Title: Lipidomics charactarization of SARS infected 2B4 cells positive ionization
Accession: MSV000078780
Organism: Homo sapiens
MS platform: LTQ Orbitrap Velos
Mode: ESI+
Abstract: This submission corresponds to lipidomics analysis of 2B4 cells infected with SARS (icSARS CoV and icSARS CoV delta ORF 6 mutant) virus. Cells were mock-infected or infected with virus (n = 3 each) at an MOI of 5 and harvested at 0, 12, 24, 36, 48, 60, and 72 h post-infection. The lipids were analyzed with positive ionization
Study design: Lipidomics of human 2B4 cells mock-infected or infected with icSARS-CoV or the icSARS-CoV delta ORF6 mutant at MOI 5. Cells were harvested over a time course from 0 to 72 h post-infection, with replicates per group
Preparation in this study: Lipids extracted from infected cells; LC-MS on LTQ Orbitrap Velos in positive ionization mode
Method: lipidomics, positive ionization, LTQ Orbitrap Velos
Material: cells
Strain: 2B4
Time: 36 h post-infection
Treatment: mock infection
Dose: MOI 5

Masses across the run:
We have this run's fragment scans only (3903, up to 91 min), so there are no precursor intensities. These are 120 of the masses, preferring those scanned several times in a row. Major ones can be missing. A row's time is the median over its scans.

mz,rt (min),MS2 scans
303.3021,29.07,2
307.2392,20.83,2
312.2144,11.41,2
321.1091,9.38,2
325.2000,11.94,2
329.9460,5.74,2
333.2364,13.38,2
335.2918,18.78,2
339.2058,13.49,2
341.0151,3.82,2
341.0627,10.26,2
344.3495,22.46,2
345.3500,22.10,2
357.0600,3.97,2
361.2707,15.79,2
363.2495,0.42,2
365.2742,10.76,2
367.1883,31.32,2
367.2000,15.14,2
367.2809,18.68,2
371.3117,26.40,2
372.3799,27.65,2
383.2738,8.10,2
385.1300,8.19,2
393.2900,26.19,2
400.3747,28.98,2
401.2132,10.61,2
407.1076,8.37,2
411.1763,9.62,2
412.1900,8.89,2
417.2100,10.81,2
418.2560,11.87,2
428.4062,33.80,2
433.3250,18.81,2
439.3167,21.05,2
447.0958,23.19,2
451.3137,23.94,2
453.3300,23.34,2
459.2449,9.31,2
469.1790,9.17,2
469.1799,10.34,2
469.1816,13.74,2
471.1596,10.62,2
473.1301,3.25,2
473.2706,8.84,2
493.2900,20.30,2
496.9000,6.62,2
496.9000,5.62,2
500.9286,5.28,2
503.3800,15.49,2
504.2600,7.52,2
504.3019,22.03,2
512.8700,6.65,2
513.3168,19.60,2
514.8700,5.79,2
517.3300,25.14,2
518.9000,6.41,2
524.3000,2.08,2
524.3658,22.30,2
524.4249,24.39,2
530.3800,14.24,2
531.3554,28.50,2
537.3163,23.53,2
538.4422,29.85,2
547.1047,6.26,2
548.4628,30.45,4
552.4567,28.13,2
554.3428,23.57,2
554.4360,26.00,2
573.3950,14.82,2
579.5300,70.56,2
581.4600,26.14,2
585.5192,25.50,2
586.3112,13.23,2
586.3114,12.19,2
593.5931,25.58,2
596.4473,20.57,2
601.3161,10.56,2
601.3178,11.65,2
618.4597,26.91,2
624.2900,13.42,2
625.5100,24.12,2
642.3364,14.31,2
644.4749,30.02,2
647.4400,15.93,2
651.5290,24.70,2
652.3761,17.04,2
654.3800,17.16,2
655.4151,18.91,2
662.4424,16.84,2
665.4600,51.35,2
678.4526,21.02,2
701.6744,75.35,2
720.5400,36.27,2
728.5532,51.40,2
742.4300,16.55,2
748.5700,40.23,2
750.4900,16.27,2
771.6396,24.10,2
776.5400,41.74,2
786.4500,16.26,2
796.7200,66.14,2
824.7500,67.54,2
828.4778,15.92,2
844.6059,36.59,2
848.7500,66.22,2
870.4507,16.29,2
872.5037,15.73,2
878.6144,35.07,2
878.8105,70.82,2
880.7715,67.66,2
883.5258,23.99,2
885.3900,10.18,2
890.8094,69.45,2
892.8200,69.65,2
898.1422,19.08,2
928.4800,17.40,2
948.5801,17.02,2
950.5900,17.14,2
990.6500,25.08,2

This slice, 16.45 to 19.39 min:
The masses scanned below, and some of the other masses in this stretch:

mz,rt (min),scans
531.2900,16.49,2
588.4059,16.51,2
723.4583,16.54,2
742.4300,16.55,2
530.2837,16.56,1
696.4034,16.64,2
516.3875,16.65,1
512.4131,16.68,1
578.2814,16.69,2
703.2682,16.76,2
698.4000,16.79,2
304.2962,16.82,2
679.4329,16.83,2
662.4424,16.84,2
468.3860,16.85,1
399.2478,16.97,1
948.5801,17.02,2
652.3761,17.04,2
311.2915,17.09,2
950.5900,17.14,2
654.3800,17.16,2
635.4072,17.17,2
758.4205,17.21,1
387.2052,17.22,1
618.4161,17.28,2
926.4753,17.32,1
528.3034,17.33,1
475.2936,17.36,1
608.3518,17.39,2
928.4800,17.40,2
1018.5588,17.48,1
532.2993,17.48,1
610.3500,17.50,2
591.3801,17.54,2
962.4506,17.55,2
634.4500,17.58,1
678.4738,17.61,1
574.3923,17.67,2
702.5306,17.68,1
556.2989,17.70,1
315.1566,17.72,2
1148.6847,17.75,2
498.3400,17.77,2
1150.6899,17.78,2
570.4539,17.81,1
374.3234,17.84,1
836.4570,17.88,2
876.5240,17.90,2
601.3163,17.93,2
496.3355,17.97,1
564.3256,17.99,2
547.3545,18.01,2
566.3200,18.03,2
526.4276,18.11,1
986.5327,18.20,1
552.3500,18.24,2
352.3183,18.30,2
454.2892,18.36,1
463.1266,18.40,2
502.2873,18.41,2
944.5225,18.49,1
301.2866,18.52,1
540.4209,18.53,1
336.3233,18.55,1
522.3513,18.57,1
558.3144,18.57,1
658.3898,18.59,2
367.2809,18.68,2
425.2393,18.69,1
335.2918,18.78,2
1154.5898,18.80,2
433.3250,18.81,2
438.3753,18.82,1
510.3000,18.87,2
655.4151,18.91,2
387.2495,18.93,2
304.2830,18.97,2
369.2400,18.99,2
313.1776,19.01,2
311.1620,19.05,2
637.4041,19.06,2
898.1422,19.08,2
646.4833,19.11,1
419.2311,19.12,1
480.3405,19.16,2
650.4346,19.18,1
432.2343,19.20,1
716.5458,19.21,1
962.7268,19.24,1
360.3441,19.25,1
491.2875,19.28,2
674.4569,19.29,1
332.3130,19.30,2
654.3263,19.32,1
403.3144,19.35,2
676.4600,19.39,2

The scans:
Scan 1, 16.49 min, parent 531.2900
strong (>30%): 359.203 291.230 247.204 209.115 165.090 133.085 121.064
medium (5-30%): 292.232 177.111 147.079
Ion formula probably C30H43O8+.
Assigned peaks:
  m/z 359.203 C18H31O7+
  m/z 291.230 C19H31O2+
  m/z 247.204 C17H27O+
  m/z 209.115 C12H17O3+
  m/z 165.090 C10H13O2+
  m/z 147.079 C10H11O+
  m/z 121.064 C8H9O+

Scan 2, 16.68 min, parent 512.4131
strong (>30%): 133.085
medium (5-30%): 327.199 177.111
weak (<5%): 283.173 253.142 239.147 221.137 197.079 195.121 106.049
Likely formula C26H54O8 ([M+NH4]+, ion C26H58NO8+).
Chance of each structure for C26H54O8 [M+NH4]+:
  Dodecylheptaglycol, CCCCCCCCCCCCOCCOCCOCCOCCOCCOCCOCCO (0.33)
  CCCCCCCCCCC(C)OCCOCCOCCOCCOCCOCCOCCO (in silico) (0.04)
  CCCCCCCC(CCCC)OCCOCCOCCOCCOCCOCCOCCO (0.04)
  something else (0.59)
Assigned peaks:
  m/z 327.199 C14H31O8+
  m/z 283.173 C12H27O7+
  m/z 239.147 C10H23O6+
  m/z 177.111 C8H17O4+
  m/z 133.085 C6H13O3+

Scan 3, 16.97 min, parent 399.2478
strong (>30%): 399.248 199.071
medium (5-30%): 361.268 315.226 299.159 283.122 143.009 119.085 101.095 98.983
Likely Tri(butoxyethyl)phosphate, CCCCOCCOP(=O)(OCCOCCCC)OCCOCCCC or a close isomer (C18H39O7P, [M+H]+).
Chance of each structure for C18H39O7P [M+H]+:
  Tri(butoxyethyl)phosphate, CCCCOCCOP(=O)(OCCOCCCC)OCCOCCCC (0.36)
  tris[1-(2-methylpropoxy)ethyl] phosphate, CC(C)COC(C)OP(=O)(OC(C)OCC(C)C)OC(C)OCC(C)C (0.05)
  tris[2-(2-methylpropoxy)ethyl] phosphate, CC(C)COCCOP(=O)(OCCOCC(C)C)OCCOCC(C)C (0.03)
  something else (0.56)
Assigned peaks:
  m/z 399.248 C18H40O7P+ (precursor)
  m/z 299.159 C12H28O6P+
  m/z 199.071 C6H16O5P+
  m/z 143.009 C2H8O5P+
  m/z 119.085 C9H11+
  m/z 101.095 C6H13O+
  m/z 98.983 H4O4P+

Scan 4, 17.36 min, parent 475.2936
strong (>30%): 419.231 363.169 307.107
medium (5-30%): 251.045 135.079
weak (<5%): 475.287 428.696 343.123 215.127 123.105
Likely formula C28H43O4P ([M+H]+, ion C28H44O4P+).
Chance of each structure for C28H43O4P [M+H]+:
  bis(2,4-ditert-butylphenyl) hydrogen phosphate, CC(C)(C)c1ccc(OP(=O)(O)Oc2ccc(C(C)(C)C)cc2C(C)(C)C)c(C(C)(C)C)c1 (0.35)
  something else (0.65)
Assigned peaks:
  m/z 419.231 C24H36O4P+ (loss of C4H8)
  m/z 363.169 C20H28O4P+
  m/z 307.107 C16H20O4P+
  m/z 251.045 C12H12O4P+
  m/z 135.079 C9H11O+

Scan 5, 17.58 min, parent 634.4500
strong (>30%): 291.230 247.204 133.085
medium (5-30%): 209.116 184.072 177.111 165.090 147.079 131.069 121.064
Tentatively Nonoxynol-9, CCCCCCCCCc1ccc(OCCOCCOCCOCCOCCOCCOCCOCCOCCO)cc1 (C33H60O10, [M+NH4]+).
Chance of each structure for C33H60O10 [M+NH4]+:
  Nonoxynol-9, CCCCCCCCCc1ccc(OCCOCCOCCOCCOCCOCCOCCOCCOCCO)cc1 (0.65)
  CCC(C)CC(C)(CC)c1ccc(OCCOCCOCCOCCOCCOCCOCCOCCOCCO)cc1 (0.06)
  CCC(C)CCC(CC)c1ccc(OCCOCCOCCOCCOCCOCCOCCOCCOCCO)cc1 (0.05)
  CCCCCCC(C)(C)c1ccc(OCCOCCOCCOCCOCCOCCOCCOCCOCCO)cc1 (0.04)
  something else (0.20)
Assigned peaks:
  m/z 291.230 C19H31O2+
  m/z 247.204 C17H27O+
  m/z 209.116 C12H17O3+
  m/z 177.111 C8H17O4+
  m/z 165.090 C10H13O2+
  m/z 147.079 C10H11O+
  m/z 133.085 C6H13O3+
  m/z 131.069 C6H11O3+
  m/z 121.064 C8H9O+

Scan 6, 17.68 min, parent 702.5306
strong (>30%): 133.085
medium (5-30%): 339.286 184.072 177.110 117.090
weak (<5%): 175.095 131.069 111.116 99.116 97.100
Likely formula C35H72O12 ([M+NH4]+, ion C35H76NO12+).
Chance of each structure for C35H72O12 [M+NH4]+:
  CCCCCCCCCCCCCOCCOCCOCCOCCOCCOCCOCCOCCOCCOCCOCCO (0.23)
  CC(C)CCCCCCCCCCOCCOCCOCCOCCOCCOCCOCCOCCOCCOCCOCCO (0.11)
  something else (0.66)
Assigned peaks:
  m/z 339.286 C21H39O3+
  m/z 177.110 C8H17O4+
  m/z 133.085 C6H13O3+
  m/z 131.069 C6H11O3+
  m/z 117.090 C6H13O2+
  m/z 97.100 C7H13+

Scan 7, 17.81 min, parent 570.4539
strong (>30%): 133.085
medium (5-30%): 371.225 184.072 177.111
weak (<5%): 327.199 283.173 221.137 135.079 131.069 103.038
Likely formula C29H60O9 ([M+NH4]+, ion C29H64NO9+). Likely class: Organooxygen compounds.
Chance of each structure for C29H60O9 [M+NH4]+:
  CCCCCCCCCCCC(C)OCCOCCOCCOCCOCCOCCOCCOCCO (0.27)
  CCCCCCCCCCCCCOCCOCCOCCOCCOCCOCCOCCOCCO (0.18)
  something else (0.55)
Assigned peaks:
  m/z 371.225 C16H35O9+
  m/z 327.199 C14H31O8+
  m/z 177.111 C8H17O4+
  m/z 135.079 C9H11O+
  m/z 133.085 C6H13O3+

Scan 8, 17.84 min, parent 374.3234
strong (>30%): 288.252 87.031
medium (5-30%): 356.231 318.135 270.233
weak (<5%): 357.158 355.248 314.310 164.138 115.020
Composition C21H44NO4+; not identified further.

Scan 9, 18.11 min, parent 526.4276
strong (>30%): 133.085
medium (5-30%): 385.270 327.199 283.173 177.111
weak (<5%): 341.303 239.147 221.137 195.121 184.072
Likely formula C27H56O8 ([M+NH4]+, ion C27H60NO8+).
Chance of each structure for C27H56O8 [M+NH4]+:
  CCCCCCCCCCCCCOCCOCCOCCOCCOCCOCCOCCO (0.17)
  CCCCCCCCCCCC(C)OCCOCCOCCOCCOCCOCCOCCO (in silico) (0.09)
  something else (0.74)
Assigned peaks:
  m/z 327.199 C14H31O8+
  m/z 283.173 C12H27O7+
  m/z 239.147 C10H23O6+

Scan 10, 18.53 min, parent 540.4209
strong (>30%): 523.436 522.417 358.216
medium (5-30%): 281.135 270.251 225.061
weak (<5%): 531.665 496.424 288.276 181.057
Ion formula probably C31H58NO6+.

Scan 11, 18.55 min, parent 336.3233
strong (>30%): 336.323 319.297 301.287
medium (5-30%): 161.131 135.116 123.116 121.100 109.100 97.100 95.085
Tentatively the lipid FA 22:2 amide (C22H41NO, [M+H]+).
Assigned peaks:
  m/z 336.323 C22H42NO+ (precursor)
  m/z 319.297 C22H39O+ (loss of NH3)
  m/z 301.287 C22H37+ (loss of H2O + NH3)
  m/z 161.131 C12H17+
  m/z 135.116 C10H15+
  m/z 123.116 C9H15+
  m/z 121.100 C9H13+
  m/z 109.100 C8H13+
  m/z 97.100 C7H13+
  m/z 95.085 C7H11+

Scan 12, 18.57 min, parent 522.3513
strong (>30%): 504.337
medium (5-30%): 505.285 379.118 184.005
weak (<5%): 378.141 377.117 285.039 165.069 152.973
Ion formula probably C26H53NO7P+.

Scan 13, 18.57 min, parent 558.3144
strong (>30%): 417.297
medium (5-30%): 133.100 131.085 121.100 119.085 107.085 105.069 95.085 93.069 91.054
Composition C28H49NO8P+; not identified further. Likely class: Glycerophospholipids.
Assigned peaks:
  m/z 417.297 C26H41O4+
  m/z 133.100 C10H13+
  m/z 131.085 C10H11+
  m/z 121.100 C9H13+
  m/z 119.085 C9H11+
  m/z 107.085 C8H11+
  m/z 105.069 C8H9+
  m/z 95.085 C7H11+
  m/z 93.069 C7H9+
  m/z 91.054 C7H7+

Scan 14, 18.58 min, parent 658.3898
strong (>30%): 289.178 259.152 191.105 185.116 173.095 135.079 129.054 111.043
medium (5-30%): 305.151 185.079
Likely formula C37H52O9 ([M+NH4]+, ion C37H56NO9+).
Assigned peaks:
  m/z 305.151 C21H21O2+
  m/z 289.178 C18H25O3+
  m/z 259.152 C13H23O5+
  m/z 191.105 C12H15O2+
  m/z 185.116 C10H17O3+
  m/z 185.079 C9H13O4+
  m/z 173.095 C12H13O+
  m/z 135.079 C9H11O+
  m/z 129.054 C6H9O3+
  m/z 111.043 C6H7O2+

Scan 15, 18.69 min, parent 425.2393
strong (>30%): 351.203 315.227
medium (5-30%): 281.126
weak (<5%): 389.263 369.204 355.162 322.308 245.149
Candidate ion formulas, none certain: C21H39NaO5P+ 0.11.

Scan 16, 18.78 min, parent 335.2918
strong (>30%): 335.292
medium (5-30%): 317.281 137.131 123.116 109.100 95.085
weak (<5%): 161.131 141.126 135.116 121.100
Likely formula C22H38O2 ([M+H]+, ion C22H39O2+).
Assigned peaks:
  m/z 335.292 C22H39O2+ (precursor)
  m/z 317.281 C22H37O+ (loss of H2O)
  m/z 161.131 C12H17+
  m/z 141.126 C9H17O+
  m/z 137.131 C10H17+
  m/z 135.116 C10H15+
  m/z 123.116 C9H15+
  m/z 121.100 C9H13+
  m/z 109.100 C8H13+
  m/z 95.085 C7H11+

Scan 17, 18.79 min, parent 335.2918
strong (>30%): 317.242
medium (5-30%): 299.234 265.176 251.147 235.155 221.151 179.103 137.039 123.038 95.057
Composition C22H39O2+; not identified further. A better scan would help confirm this. Much of the strong signal is not assigned to this ion.

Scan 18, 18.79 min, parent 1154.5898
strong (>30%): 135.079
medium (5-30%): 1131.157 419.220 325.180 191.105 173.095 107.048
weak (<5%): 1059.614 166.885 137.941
Low-mass fragments fit 135.079 C9H11O+, 107.048 C7H7O+.

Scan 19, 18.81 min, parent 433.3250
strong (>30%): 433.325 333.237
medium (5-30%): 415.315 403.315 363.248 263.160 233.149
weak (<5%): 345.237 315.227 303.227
Candidate ion formulas, none certain: C25H46NaO4+ 0.28.

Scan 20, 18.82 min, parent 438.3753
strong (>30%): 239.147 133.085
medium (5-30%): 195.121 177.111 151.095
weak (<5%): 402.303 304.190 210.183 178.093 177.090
Likely formula C23H48O6 ([M+NH4]+, ion C23H52NO6+).
Chance of each structure for C23H48O6 [M+NH4]+:
  2-[2-[2-[2-(2-tridecoxyethoxy)ethoxy]ethoxy]ethoxy]ethanol, CCCCCCCCCCCCCOCCOCCOCCOCCOCCO (0.13)
  CCCCCCCCCCCC(C)OCCOCCOCCOCCOCCO (in silico) (0.12)
  something else (0.75)
Assigned peaks:
  m/z 239.147 C10H23O6+
  m/z 195.121 C8H19O5+
  m/z 151.095 C6H15O4+

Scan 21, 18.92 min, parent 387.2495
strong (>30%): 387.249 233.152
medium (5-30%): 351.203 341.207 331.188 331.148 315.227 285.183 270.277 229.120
Likely formula C24H34O4 ([M+H]+, ion C24H35O4+).
Assigned peaks:
  m/z 387.249 C24H35O4+ (precursor)
  m/z 331.188 C20H27O4+ (loss of C4H8)
  m/z 285.183 C19H25O2+
  m/z 233.152 C15H21O2+
  m/z 229.120 C15H17O2+

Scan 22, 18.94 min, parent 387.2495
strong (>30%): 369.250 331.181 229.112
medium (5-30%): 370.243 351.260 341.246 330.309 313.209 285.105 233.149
Ion formula probably C24H35O4+. Much of the strong signal is not assigned to this ion.

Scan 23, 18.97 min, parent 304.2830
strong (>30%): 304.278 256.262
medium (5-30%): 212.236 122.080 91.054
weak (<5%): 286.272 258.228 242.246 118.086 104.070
Candidate ion formulas, none certain: C17H38NO3+ 0.77. Top candidate: [M+H]+ of C17H37NO3. Under C17H38NO3+: peaks explained: 286.272 C17H36NO2+, 256.262 C16H34NO+, 242.246 C15H32NO+, 212.236 C14H30N+, 122.080 C4H12NO3+, 118.086 C5H12NO2+, 91.054 C7H7+. Mass differences fit H2O to 286.272.

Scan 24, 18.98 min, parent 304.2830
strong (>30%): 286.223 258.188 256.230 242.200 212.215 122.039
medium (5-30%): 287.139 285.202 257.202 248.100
Ion formula probably C17H38NO3+. A better scan would help confirm this.

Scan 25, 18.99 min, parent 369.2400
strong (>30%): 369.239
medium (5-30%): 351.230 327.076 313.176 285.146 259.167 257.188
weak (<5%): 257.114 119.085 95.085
Composition C24H33O3+; not identified further.
Assigned peaks:
  m/z 369.239 C24H33O3+ (precursor)
  m/z 351.230 C24H31O2+ (loss of H2O)
  m/z 285.146 C18H21O3+ (loss of C6H12)
  m/z 259.167 C17H23O2+
  m/z 257.188 C18H25O+
  m/z 257.114 C16H17O3+
  m/z 119.085 C9H11+
  m/z 95.085 C7H11+

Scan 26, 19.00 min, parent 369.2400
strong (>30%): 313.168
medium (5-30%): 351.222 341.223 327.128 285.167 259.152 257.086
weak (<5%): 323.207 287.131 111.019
Composition C24H33O3+; not identified further. A better scan would help confirm this. Much of the strong signal is not assigned to this ion.

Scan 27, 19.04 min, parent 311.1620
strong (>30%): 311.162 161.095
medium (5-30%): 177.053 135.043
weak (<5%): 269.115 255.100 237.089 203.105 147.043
Putatively Avobenzone (C20H22O3, [M+H]+): COc1ccc(C(=O)CC(=O)c2ccc(C(C)(C)C)cc2)cc1.
Assigned peaks:
  m/z 311.162 C20H23O3+ (precursor)
  m/z 255.100 C16H15O3+ (*c1ccc(C(=O)CC(=O)c2ccc(OC)cc2)cc1)
  m/z 203.105 C13H15O2+ (*C(=O)CC(=O)c1ccc(C(C)(C)C)cc1)
  m/z 177.053 C10H9O3+ (*C(=O)CC(=O)c1ccc(OC)cc1)
  m/z 161.095 C11H13O+ (*C(=O)c1ccc(C(C)(C)C)cc1)
  m/z 147.043 C9H7O2+
  m/z 135.043 C8H7O2+ methylenedioxybenzyl or methoxybenzoyl

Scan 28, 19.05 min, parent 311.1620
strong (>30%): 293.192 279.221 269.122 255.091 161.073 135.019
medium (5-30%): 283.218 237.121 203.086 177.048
Composition C20H23O3+; not identified further. A better scan would help confirm this. Much of the strong signal is not assigned to this ion.

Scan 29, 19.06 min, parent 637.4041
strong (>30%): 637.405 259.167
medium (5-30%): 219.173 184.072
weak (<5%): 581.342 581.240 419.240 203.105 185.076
Candidate ion formulas, none certain: C39H57O7+ 0.84. Top candidate: [M+H]+ of C39H56O7. Under C39H57O7+: fragments: 259.167 C17H23O2+, 219.173 C15H23O+.

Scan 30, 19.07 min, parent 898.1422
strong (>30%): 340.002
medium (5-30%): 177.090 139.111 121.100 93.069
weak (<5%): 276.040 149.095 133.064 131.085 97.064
Low-mass fragments fit 139.111 C9H15O+, 121.100 C9H13+, 93.069 C7H9+.

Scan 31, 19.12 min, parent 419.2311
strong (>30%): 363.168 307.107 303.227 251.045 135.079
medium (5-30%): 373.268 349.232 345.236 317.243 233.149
Likely formula C24H35O4P ([M+H]+, ion C24H36O4P+).
Assigned peaks:
  m/z 363.168 C20H28O4P+ (loss of C4H8)
  m/z 307.107 C16H20O4P+
  m/z 251.045 C12H12O4P+
  m/z 135.079 C9H11O+

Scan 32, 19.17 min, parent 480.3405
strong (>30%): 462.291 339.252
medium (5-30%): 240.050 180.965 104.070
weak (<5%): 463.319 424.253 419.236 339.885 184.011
Composition C24H51NO6P+; not identified further. A better scan would help confirm this.

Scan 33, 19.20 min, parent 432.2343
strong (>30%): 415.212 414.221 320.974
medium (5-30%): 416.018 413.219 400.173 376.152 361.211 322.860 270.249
Ion formula probably C24H34NO6+. A better scan would help confirm this.

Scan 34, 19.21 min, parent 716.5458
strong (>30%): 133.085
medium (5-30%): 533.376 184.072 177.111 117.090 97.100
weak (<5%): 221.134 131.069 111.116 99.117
Tentatively CCCCCCCCCCCCCCOCCOCCOCCOCCOCCOCCOCCOCCOCCOCCOCCO or a related isomer (C36H74O12, [M+NH4]+).
Assigned peaks:
  m/z 177.111 C8H17O4+
  m/z 133.085 C6H13O3+
  m/z 131.069 C6H11O3+
  m/z 117.090 C6H13O2+
  m/z 97.100 C7H13+

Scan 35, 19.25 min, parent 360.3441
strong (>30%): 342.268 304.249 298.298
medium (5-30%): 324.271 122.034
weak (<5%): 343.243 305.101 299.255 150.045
Ion formula probably C21H46NO3+.

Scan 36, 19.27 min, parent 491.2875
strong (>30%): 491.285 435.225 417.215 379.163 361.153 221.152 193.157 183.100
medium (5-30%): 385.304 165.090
Mass differences fit C4H8 to 435.225.

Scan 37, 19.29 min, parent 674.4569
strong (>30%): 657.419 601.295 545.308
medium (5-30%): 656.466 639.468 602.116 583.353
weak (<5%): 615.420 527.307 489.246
Ion formula probably C39H64NO8+. A better scan would help confirm this. Much of the strong signal is not assigned to this ion.

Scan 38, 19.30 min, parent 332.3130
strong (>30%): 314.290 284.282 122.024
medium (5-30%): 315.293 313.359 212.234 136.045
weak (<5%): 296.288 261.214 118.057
Ion formula probably C19H42NO3+. A better scan would help confirm this.

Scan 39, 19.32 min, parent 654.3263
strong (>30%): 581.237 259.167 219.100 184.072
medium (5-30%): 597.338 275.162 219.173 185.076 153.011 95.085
Ion formula probably C33H54NO8P2+. A better scan would help confirm this.
Assigned peaks:
  m/z 581.237 C29H43O8P2+ (loss of C4H11N)
  m/z 275.162 C17H23O3+
  m/z 259.167 C17H23O2+
  m/z 219.173 C15H23O+
  m/z 219.100 C13H15O3+
  m/z 184.072 C5H15NO4P+
  m/z 95.085 C7H11+

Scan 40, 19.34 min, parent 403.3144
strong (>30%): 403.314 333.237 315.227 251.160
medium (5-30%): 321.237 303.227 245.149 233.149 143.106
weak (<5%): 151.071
Candidate ion formulas, none certain: C24H44NaO3+ 0.09. Low-mass fragments fit 143.106 C8H15O2+.

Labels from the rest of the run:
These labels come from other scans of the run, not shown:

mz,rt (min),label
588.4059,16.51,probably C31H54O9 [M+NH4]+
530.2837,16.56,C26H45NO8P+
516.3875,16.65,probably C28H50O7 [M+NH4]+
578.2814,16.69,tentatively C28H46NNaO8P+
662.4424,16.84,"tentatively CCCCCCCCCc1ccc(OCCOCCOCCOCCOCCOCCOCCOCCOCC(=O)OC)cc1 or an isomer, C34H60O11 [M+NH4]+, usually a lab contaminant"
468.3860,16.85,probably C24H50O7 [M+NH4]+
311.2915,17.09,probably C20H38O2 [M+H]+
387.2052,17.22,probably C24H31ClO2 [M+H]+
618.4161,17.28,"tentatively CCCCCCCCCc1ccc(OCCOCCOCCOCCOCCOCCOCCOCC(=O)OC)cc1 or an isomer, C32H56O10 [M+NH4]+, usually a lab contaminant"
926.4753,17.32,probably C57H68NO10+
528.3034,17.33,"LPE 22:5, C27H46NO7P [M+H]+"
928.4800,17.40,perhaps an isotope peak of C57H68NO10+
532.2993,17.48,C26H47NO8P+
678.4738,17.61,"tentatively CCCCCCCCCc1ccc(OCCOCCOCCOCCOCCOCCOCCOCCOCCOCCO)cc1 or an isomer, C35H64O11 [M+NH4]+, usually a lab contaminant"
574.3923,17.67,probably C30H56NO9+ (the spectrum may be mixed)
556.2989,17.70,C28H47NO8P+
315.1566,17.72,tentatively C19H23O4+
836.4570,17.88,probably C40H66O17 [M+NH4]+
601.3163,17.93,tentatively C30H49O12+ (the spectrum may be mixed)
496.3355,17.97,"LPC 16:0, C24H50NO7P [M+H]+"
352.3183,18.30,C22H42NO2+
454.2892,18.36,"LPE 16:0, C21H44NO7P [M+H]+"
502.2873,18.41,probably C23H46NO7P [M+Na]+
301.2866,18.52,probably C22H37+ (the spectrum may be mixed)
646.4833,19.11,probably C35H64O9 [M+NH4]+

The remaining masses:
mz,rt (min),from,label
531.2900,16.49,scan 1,tentatively C30H43O8+
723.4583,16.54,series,"likely a PEG-type polymer or detergent, in a series with steps of C2H4O"
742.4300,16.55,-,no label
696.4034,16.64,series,"likely a PEG-type polymer or detergent, in a series with steps of C2H4O"
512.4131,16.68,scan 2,probably C26H54O8 [M+NH4]+
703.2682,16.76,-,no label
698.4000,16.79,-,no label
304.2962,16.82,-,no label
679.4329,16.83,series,"likely a PEG-type polymer or detergent, in a series with steps of C2H4O"
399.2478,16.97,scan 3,"likely Tri(butoxyethyl)phosphate or an isomer, C18H39O7P [M+H]+, usually a lab contaminant"
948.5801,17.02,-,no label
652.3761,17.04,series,"likely a PEG-type polymer or detergent, in a series with steps of C2H4O"
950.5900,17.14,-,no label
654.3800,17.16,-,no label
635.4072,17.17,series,"likely a PEG-type polymer or detergent, in a series with steps of C2H4O"
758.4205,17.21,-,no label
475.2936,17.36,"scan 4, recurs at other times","probably C28H43O4P [M+H]+ (perhaps background, or a peak's tail)"
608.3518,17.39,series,"likely a PEG-type polymer or detergent, in a series with steps of C2H4O"
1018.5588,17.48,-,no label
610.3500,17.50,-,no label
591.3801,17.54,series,"likely a PEG-type polymer or detergent, in a series with steps of C2H4O"
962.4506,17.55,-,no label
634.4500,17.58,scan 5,"tentatively Nonoxynol-9, C33H60O10 [M+NH4]+, usually a lab contaminant"
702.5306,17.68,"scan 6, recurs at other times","probably C35H72O12 [M+NH4]+ (perhaps background, or a peak's tail)"
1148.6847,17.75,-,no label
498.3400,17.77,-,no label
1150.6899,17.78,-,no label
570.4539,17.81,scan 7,probably C29H60O9 [M+NH4]+
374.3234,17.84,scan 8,C21H44NO4+
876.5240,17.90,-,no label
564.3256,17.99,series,"likely a PEG-type polymer or detergent, in a series with steps of C2H4O"
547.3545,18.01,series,"likely a PEG-type polymer or detergent, in a series with steps of C2H4O"
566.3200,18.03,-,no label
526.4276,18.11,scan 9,probably C27H56O8 [M+NH4]+
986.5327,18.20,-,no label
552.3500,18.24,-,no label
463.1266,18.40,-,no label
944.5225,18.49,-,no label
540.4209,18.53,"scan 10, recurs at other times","tentatively C31H58NO6+ (perhaps background, or a peak's tail)"
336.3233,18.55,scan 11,"tentatively FA 22:2 amide, C22H41NO [M+H]+, usually a lab contaminant"
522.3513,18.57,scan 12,tentatively C26H53NO7P+
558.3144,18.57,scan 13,C28H49NO8P+
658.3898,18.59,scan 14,probably C37H52O9 [M+NH4]+
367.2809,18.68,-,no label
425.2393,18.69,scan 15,no label
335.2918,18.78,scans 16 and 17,probably C22H38O2 [M+H]+
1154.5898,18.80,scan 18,no label
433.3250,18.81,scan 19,no label
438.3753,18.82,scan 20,probably C23H48O6 [M+NH4]+
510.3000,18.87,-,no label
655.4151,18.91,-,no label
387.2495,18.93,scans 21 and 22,probably C24H34O4 [M+H]+
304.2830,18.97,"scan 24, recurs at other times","tentatively C17H38NO3+ (perhaps background, or a peak's tail)"
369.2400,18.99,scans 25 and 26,C24H33O3+
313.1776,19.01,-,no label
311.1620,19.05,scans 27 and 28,"putatively Avobenzone, C20H22O3 [M+H]+"
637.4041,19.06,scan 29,no label
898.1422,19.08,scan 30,no label
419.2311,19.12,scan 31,probably C24H35O4P [M+H]+
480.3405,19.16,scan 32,probably C24H51NO6P+
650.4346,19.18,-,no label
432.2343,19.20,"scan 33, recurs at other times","tentatively C24H34NO6+ (perhaps background, or a peak's tail)"
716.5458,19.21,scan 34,"tentatively CCCCCCCCCCCCCCOCCOCCOCCOCCOCCOCCOCCOCCOCCOCCOCCO or an isomer, C36H74O12 [M+NH4]+, usually a lab contaminant"
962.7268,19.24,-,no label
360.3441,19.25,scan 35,tentatively C21H46NO3+
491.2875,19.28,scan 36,no label
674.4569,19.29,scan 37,tentatively C39H64NO8+ (the spectrum may be mixed)
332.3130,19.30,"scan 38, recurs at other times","tentatively C19H42NO3+ (perhaps background, or a peak's tail)"
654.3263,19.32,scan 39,tentatively C33H54NO8P2+
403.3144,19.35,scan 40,no label
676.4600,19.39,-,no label